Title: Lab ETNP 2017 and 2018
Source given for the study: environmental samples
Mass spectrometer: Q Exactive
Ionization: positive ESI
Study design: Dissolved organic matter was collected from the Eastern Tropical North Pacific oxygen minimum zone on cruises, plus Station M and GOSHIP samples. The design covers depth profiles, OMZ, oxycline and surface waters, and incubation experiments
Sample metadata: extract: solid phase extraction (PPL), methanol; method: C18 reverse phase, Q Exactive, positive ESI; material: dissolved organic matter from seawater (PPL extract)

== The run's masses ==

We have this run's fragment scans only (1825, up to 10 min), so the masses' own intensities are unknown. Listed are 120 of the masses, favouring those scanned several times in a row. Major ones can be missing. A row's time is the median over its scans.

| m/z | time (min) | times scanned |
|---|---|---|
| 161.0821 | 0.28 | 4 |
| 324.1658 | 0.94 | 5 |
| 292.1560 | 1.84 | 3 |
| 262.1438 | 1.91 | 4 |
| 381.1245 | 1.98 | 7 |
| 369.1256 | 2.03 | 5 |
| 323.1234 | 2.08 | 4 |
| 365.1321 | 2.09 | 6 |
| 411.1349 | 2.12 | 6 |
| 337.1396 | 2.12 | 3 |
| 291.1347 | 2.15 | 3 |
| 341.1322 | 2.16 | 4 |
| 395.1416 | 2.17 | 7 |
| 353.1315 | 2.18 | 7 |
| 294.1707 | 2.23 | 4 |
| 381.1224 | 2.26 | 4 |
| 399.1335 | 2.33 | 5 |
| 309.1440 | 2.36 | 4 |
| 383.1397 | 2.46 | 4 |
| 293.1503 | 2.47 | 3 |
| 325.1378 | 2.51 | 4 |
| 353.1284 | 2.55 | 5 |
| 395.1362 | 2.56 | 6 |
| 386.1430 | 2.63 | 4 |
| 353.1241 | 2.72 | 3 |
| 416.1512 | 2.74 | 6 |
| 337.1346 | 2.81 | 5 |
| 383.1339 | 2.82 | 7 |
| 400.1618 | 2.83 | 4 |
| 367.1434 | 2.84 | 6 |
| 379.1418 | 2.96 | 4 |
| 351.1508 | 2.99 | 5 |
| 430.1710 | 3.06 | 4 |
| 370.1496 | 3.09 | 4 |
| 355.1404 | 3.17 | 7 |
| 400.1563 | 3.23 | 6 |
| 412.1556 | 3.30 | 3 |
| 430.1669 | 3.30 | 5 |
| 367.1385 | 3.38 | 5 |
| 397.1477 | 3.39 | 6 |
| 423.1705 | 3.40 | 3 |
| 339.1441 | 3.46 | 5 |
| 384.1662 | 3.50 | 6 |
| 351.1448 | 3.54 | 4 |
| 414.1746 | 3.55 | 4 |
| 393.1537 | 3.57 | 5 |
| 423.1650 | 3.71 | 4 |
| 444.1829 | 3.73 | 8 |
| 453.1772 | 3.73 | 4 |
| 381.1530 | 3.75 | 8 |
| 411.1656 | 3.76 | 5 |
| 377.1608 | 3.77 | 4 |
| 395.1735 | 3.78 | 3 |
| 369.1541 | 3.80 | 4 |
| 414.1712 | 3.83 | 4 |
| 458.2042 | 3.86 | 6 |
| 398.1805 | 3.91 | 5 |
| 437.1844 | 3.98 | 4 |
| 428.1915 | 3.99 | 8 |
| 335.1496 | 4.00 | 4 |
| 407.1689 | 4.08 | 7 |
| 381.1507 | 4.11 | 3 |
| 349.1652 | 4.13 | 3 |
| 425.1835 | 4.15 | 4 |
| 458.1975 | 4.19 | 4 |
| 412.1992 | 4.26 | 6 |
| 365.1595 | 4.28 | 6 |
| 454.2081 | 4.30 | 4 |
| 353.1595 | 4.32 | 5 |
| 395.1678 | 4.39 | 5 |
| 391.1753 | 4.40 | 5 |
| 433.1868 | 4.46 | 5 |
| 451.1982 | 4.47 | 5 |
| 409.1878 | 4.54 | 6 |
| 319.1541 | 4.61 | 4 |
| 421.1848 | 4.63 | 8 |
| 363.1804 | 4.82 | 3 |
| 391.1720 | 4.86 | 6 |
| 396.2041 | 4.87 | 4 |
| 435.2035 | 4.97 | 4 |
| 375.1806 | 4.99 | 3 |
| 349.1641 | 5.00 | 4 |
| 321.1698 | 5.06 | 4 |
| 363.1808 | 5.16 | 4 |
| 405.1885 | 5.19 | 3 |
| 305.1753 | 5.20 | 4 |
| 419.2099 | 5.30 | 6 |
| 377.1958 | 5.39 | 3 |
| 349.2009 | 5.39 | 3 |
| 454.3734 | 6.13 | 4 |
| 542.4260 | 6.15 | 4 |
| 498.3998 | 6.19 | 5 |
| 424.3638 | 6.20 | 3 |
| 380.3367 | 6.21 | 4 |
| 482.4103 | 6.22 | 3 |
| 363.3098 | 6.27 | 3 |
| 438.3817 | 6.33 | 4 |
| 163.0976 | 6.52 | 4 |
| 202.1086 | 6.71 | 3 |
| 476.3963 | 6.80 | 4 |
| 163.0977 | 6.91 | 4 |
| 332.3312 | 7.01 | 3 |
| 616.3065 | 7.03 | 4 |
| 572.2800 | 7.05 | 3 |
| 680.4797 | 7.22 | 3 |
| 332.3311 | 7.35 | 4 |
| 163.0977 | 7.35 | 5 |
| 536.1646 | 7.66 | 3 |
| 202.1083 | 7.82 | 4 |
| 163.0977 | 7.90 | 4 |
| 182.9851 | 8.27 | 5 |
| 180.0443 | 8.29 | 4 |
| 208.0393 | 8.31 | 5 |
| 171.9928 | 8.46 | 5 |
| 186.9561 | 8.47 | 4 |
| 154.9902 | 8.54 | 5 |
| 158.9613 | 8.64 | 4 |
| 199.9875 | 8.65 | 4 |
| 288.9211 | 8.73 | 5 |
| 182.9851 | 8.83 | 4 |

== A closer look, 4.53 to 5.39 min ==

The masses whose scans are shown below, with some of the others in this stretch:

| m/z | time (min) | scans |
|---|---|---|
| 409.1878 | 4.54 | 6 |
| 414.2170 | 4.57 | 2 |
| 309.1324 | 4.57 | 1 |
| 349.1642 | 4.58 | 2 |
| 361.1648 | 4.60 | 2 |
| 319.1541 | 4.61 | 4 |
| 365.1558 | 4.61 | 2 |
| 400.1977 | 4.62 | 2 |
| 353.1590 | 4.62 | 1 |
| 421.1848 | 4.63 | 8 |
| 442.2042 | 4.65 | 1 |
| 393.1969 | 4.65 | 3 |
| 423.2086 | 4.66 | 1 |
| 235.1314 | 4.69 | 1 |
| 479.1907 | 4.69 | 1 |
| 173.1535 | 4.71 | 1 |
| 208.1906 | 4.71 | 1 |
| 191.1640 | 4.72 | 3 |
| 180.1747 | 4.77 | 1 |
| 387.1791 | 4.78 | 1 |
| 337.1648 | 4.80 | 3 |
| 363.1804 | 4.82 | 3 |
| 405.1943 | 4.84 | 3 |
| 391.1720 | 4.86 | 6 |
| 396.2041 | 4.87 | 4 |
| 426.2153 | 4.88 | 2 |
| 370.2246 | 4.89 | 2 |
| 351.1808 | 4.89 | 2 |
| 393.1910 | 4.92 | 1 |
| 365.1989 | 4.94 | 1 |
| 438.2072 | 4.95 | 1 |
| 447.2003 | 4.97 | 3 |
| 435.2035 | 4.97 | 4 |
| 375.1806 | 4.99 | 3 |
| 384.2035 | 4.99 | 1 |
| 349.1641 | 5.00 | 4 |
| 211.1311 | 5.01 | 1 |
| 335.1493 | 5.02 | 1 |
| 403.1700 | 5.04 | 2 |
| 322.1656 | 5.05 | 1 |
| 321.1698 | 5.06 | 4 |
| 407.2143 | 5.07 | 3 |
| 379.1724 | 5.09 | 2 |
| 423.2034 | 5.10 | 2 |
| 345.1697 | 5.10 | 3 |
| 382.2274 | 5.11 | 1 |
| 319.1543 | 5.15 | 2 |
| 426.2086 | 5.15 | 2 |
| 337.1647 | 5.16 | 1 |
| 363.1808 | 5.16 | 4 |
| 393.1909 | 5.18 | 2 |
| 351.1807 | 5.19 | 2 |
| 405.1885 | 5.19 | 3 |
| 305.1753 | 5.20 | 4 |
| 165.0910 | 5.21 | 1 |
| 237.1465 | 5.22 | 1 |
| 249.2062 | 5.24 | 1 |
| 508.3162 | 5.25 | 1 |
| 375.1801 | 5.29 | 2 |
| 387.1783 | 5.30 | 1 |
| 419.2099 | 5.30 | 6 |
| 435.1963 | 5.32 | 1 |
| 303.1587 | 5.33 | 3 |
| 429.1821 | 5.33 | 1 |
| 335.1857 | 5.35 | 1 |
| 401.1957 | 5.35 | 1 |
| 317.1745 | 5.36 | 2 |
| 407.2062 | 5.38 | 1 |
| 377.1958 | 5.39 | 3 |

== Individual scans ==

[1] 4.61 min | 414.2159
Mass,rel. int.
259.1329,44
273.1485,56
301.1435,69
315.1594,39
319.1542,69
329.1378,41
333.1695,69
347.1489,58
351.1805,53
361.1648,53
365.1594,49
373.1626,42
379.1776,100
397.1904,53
Probably not a sample metabolite as such: calcium adduct ion, CaC16H39N2O5Cl+. (p = 0.52)

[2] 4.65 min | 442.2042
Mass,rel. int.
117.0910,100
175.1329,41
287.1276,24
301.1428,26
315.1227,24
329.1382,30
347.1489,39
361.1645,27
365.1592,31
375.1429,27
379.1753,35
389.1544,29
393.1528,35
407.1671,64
Fragments: 175.1329 C9H19O3+, 117.0910 C6H13O2+. Tentative composition C21H32NO9+. (p = 0.53)

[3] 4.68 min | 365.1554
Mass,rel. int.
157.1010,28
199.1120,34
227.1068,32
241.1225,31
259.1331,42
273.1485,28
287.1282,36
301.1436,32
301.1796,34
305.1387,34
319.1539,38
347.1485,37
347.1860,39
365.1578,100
Probably not a sample metabolite as such: calcium adduct ion, CaC17H29N2O2S+. (p = 0.59)

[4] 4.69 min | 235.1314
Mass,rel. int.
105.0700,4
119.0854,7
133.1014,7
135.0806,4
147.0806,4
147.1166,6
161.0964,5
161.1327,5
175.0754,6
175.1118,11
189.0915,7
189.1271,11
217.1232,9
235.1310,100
Neutral losses: CH2O2 to 189.1271. Low-mass fragments fit 161.1327 C12H17+, 147.1166 C11H15+, 133.1014 C10H13+, 119.0854 C9H11+, 105.0700 C8H9+.

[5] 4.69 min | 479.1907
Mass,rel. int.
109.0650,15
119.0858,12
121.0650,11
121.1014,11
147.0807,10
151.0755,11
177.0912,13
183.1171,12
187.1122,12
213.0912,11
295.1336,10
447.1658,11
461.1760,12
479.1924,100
Assigned ions: 187.1122 C13H15O+, 183.1171 C14H15+, 177.0912 C11H13O2+, 121.1014 C9H13+, 119.0858 C9H11+, 109.0650 C7H9O+. Tentative composition C24H31O10+. (p = 0.86)

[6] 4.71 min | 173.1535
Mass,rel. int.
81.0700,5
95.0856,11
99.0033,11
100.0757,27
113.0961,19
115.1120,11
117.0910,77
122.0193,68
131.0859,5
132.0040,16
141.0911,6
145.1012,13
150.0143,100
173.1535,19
Assigned ions: 117.0910 C6H13O2+, 115.1120 C7H15O+, 113.0961 C7H13O+, 95.0856 C7H11+, 81.0700 C6H9+. C10H21O2+; most likely C10H20O2 as [M+H]+. No structure assigned. Much of the strong signal is not assigned to this ion.

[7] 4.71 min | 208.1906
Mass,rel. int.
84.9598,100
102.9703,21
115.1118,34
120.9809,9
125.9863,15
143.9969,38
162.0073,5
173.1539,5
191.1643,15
Composition C10H26NO3+; not identified further. This scan alone may not settle the call. Much of the strong signal is not assigned to this ion.

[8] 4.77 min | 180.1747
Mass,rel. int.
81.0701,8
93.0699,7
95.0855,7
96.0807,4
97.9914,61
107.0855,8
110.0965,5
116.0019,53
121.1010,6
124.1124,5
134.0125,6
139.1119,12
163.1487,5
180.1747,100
Composition C12H22N+; not identified further. This scan alone may not settle the call. Much of the strong signal is not assigned to this ion.

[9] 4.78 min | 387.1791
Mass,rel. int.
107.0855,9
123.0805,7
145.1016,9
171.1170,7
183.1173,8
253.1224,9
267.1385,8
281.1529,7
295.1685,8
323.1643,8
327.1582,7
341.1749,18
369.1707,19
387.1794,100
Fragments: 369.1707 C22H25O5+, 341.1749 C21H25O4+. Composition C22H27O6+; not identified further. (p = 0.95)

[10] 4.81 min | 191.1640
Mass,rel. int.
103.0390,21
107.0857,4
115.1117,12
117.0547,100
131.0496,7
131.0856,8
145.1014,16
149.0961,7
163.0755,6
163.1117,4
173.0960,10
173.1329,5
Composition C10H23O3+; not identified further. This scan alone may not settle the call. Much of the strong signal is not assigned to this ion.

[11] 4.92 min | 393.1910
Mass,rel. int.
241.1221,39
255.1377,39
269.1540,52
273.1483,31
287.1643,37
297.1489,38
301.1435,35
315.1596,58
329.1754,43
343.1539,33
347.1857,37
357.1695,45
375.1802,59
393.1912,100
C21H29O7+; most likely C21H28O7 as [M+H]+. No structure assigned. (p = 0.88)

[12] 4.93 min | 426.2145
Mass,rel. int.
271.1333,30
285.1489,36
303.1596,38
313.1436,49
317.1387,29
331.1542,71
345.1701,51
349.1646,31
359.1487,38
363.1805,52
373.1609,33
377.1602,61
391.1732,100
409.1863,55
Assigned product ions: 409.1863 C21H29O8+, 377.1602 C20H25O7+, 363.1805 C20H27O6+, 331.1542 C19H23O5+. C21H32NO8+; most likely C21H28O8 as [M+NH4]+. No structure assigned. (p = 0.94)

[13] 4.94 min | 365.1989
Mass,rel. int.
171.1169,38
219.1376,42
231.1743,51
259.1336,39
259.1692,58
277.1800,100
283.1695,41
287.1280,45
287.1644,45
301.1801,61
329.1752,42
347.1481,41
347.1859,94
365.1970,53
Probably not a sample metabolite as such: calcium adduct ion, CaC16H36NO3Cl+. (p = 0.64)

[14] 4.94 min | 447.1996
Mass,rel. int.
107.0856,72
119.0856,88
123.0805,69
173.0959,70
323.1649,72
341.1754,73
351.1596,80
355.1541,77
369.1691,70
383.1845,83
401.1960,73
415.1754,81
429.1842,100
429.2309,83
Tentative composition C24H31O8+. This scan alone may not settle the call. (p = 0.88)

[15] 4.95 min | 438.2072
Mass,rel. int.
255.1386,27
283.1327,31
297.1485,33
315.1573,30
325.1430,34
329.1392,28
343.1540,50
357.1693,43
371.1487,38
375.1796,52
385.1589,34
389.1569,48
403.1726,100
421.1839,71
Unassigned.

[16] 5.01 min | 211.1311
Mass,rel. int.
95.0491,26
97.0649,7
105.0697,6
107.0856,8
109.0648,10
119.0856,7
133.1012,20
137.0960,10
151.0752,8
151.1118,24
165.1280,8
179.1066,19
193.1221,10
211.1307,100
Fragment formulas: 151.1118 C10H15O+, 137.0960 C9H13O+, 133.1012 C10H13+, 109.0648 C7H9O+, 107.0856 C8H11+, 95.0491 C6H7O+. Tentative composition C10H20NaO3+. (p = 0.75)

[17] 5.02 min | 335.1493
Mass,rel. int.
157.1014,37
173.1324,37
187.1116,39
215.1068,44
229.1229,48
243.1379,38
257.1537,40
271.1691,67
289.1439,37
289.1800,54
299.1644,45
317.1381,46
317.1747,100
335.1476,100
Peaks explained: 317.1381 C18H21O5+, 257.1537 C17H21O2+, 229.1229 C15H17O2+, 215.1068 C14H15O2+. Composition C18H23O6+; not identified further. (p = 0.99)

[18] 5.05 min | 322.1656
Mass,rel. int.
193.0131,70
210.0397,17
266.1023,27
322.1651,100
C17H24NO5+; most likely C17H23NO5 as [M+H]+. No structure assigned. (p = 0.79).
Ranked candidates for C17H23NO5 [M+H]+: CCCCN(CCCC)C(=O)c1cc(C(=O)O)cc(C(=O)O)c1 (in silico) (0.16) | none of these (0.84)

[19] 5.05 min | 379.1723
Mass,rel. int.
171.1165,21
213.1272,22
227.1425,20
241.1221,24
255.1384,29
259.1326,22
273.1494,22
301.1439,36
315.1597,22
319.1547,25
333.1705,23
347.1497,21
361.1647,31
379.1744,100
Fragments: 361.1647 C20H25O6+, 319.1547 C18H23O5+, 301.1439 C18H21O4+, 255.1384 C17H19O2+. Tentative composition C20H27O7+. (p = 0.78)

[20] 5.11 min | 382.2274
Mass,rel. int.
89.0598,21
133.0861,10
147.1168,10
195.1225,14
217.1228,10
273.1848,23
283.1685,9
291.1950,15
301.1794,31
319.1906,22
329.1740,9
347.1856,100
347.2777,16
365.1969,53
Probably not a sample metabolite as such: calcium adduct ion, CaC14H38N4O3S+. (p = 0.57)

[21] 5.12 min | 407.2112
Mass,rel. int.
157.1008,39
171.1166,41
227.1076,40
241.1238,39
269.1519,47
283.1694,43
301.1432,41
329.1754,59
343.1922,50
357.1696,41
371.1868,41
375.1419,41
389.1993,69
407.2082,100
Probably not a sample metabolite as such: calcium adduct ion, CaC16H37N3O4S+. This scan alone may not settle the call. (p = 0.63)

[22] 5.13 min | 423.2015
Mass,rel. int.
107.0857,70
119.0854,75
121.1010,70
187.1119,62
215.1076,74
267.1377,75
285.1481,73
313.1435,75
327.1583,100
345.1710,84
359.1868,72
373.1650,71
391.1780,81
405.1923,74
Assigned ions: 405.1923 C22H29O7+, 345.1710 C20H25O5+, 327.1583 C20H23O4+, 313.1435 C19H21O4+, 215.1076 C14H15O2+, 119.0854 C9H11+. Tentative composition C22H31O8+. (p = 0.85)

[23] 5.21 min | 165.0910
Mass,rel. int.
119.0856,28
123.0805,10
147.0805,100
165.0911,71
Fragment formulas: 147.0805 C10H11O+, 123.0805 C8H11O+, 119.0856 C9H11+. Composition C10H13O2+; not identified further. (p = 1.00)

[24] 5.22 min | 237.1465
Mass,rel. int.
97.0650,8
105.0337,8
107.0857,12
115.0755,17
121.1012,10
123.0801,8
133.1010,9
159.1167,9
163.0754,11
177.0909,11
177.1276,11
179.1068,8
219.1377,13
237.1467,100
C12H22NaO3+; most likely C12H22O3 as [M+Na]+. No structure assigned. Another ion of the same compound would help confirm this. (p = 0.84)

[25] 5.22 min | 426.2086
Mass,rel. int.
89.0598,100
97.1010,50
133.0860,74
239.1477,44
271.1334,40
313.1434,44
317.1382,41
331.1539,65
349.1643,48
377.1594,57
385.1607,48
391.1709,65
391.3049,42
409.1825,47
Neutral losses: NH3 to 409.1825, H2O + NH3 to 391.1709. Low-mass fragments fit 133.0860 C6H13O3+, 97.1010 C7H13+, 89.0598 C4H9O2+. Often a marker: 133.0860 (polyethylene glycol unit), 89.0598 (polyethylene glycol unit); isomers are possible.

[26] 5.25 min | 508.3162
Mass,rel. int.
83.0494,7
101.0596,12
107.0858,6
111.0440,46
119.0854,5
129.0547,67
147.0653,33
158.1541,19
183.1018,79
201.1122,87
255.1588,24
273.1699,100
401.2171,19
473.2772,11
Low-mass fragments fit 158.1541 C9H20NO+, 147.0653 C6H11O4+, 129.0547 C6H9O3+, 111.0440 C6H7O2+, 101.0596 C5H9O2+.

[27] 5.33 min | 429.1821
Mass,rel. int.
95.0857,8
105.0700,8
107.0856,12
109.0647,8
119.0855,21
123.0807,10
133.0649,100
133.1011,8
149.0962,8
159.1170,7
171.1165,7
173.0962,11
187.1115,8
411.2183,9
Formula candidates: C24H30O5P+ 0.22. Low-mass fragments fit 149.0962 C10H13O+, 123.0807 C8H11O+, 119.0855 C9H11+, 107.0856 C8H11+, 105.0700 C8H9+.

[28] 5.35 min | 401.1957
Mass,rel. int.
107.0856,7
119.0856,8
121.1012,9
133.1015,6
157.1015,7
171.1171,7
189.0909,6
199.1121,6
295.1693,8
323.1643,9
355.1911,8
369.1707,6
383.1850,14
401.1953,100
Assigned product ions: 383.1850 C23H27O5+, 355.1911 C22H27O4+, 323.1643 C21H23O3+, 295.1693 C20H23O2+, 121.1012 C9H13+, 119.0856 C9H11+. Composition C23H29O6+; not identified further. (p = 0.99)

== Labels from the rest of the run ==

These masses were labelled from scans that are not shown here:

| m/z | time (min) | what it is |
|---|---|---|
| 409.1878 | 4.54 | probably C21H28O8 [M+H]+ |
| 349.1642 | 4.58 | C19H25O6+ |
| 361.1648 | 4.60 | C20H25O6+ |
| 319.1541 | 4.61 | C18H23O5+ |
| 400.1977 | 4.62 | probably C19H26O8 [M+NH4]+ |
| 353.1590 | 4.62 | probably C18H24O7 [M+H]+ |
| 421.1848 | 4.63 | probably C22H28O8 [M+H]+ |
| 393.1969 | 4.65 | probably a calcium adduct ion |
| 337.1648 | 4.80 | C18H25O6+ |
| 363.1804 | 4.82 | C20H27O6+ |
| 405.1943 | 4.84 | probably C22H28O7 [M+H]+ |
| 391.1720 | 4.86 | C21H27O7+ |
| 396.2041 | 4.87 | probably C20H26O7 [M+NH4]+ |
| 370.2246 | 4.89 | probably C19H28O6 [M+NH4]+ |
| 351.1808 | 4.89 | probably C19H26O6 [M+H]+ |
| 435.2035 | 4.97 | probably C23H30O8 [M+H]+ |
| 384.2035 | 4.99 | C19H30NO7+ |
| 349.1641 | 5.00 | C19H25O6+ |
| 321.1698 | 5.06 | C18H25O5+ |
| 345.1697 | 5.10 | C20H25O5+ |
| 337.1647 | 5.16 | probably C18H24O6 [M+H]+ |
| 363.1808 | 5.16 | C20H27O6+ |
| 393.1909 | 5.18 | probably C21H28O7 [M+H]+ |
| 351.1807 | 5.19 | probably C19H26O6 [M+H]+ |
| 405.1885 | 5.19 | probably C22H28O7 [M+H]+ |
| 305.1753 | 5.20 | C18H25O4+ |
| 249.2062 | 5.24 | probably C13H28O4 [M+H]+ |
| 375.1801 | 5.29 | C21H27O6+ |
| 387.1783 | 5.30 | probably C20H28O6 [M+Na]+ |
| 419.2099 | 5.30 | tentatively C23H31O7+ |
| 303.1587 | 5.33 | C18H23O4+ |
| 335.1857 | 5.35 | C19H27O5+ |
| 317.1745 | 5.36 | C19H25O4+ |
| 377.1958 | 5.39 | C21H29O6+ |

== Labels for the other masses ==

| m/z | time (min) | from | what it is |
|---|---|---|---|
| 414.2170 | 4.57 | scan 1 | probably a calcium adduct ion |
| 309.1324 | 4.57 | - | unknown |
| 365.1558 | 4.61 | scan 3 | probably a calcium adduct ion |
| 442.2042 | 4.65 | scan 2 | tentatively C21H32NO9+ |
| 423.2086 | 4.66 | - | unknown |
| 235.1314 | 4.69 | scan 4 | unknown |
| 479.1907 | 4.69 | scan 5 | tentatively C24H31O10+ |
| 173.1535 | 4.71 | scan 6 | probably C10H20O2 [M+H]+ (the spectrum may be mixed) |
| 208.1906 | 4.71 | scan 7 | probably C10H26NO3+ (the spectrum may be mixed) |
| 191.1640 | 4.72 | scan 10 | probably C10H23O3+ (the spectrum may be mixed) |
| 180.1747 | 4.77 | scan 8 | probably C12H22N+ (the spectrum may be mixed) |
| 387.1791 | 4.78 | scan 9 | C22H27O6+ |
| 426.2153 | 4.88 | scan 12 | probably C21H28O8 [M+NH4]+ |
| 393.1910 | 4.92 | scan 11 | probably C21H28O7 [M+H]+ |
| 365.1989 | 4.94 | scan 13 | probably a calcium adduct ion |
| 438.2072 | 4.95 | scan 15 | unknown |
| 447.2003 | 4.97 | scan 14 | tentatively C24H31O8+ |
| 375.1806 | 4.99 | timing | probably [M+H-H2O]+ of the molecule that gives 393.1910 (C21H28O7) |
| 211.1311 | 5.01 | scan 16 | tentatively C10H20NaO3+ |
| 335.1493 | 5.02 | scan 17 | C18H23O6+ |
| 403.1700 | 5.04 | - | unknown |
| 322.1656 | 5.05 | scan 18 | probably C17H23NO5 [M+H]+ |
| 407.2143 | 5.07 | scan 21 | probably a calcium adduct ion |
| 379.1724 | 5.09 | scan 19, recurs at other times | tentatively C20H27O7+ (perhaps background, or a peak's tail) |
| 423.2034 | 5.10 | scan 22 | tentatively C22H31O8+ |
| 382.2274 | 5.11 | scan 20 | probably a calcium adduct ion |
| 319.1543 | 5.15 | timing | probably [M+H-H2O]+ of the molecule that gives 337.1647 (C18H24O6) |
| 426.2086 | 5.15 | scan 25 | unknown |
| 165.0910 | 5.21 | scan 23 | C10H13O2+ |
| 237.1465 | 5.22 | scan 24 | probably C12H22O3 [M+Na]+ |
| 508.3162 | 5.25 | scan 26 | unknown |
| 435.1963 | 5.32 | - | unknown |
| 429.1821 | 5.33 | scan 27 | unknown |
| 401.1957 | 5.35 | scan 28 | C23H29O6+ |
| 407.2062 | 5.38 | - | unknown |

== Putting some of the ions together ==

- At 4.92 min, 2 masses probably come from one molecule, C21H28O7: 393.1910 [M+H]+ and 375.1806 [M+H-H2O]+.
- At 5.16 min, 2 masses probably come from one molecule, C18H24O6: 337.1647 [M+H]+ and 319.1543 [M+H-H2O]+.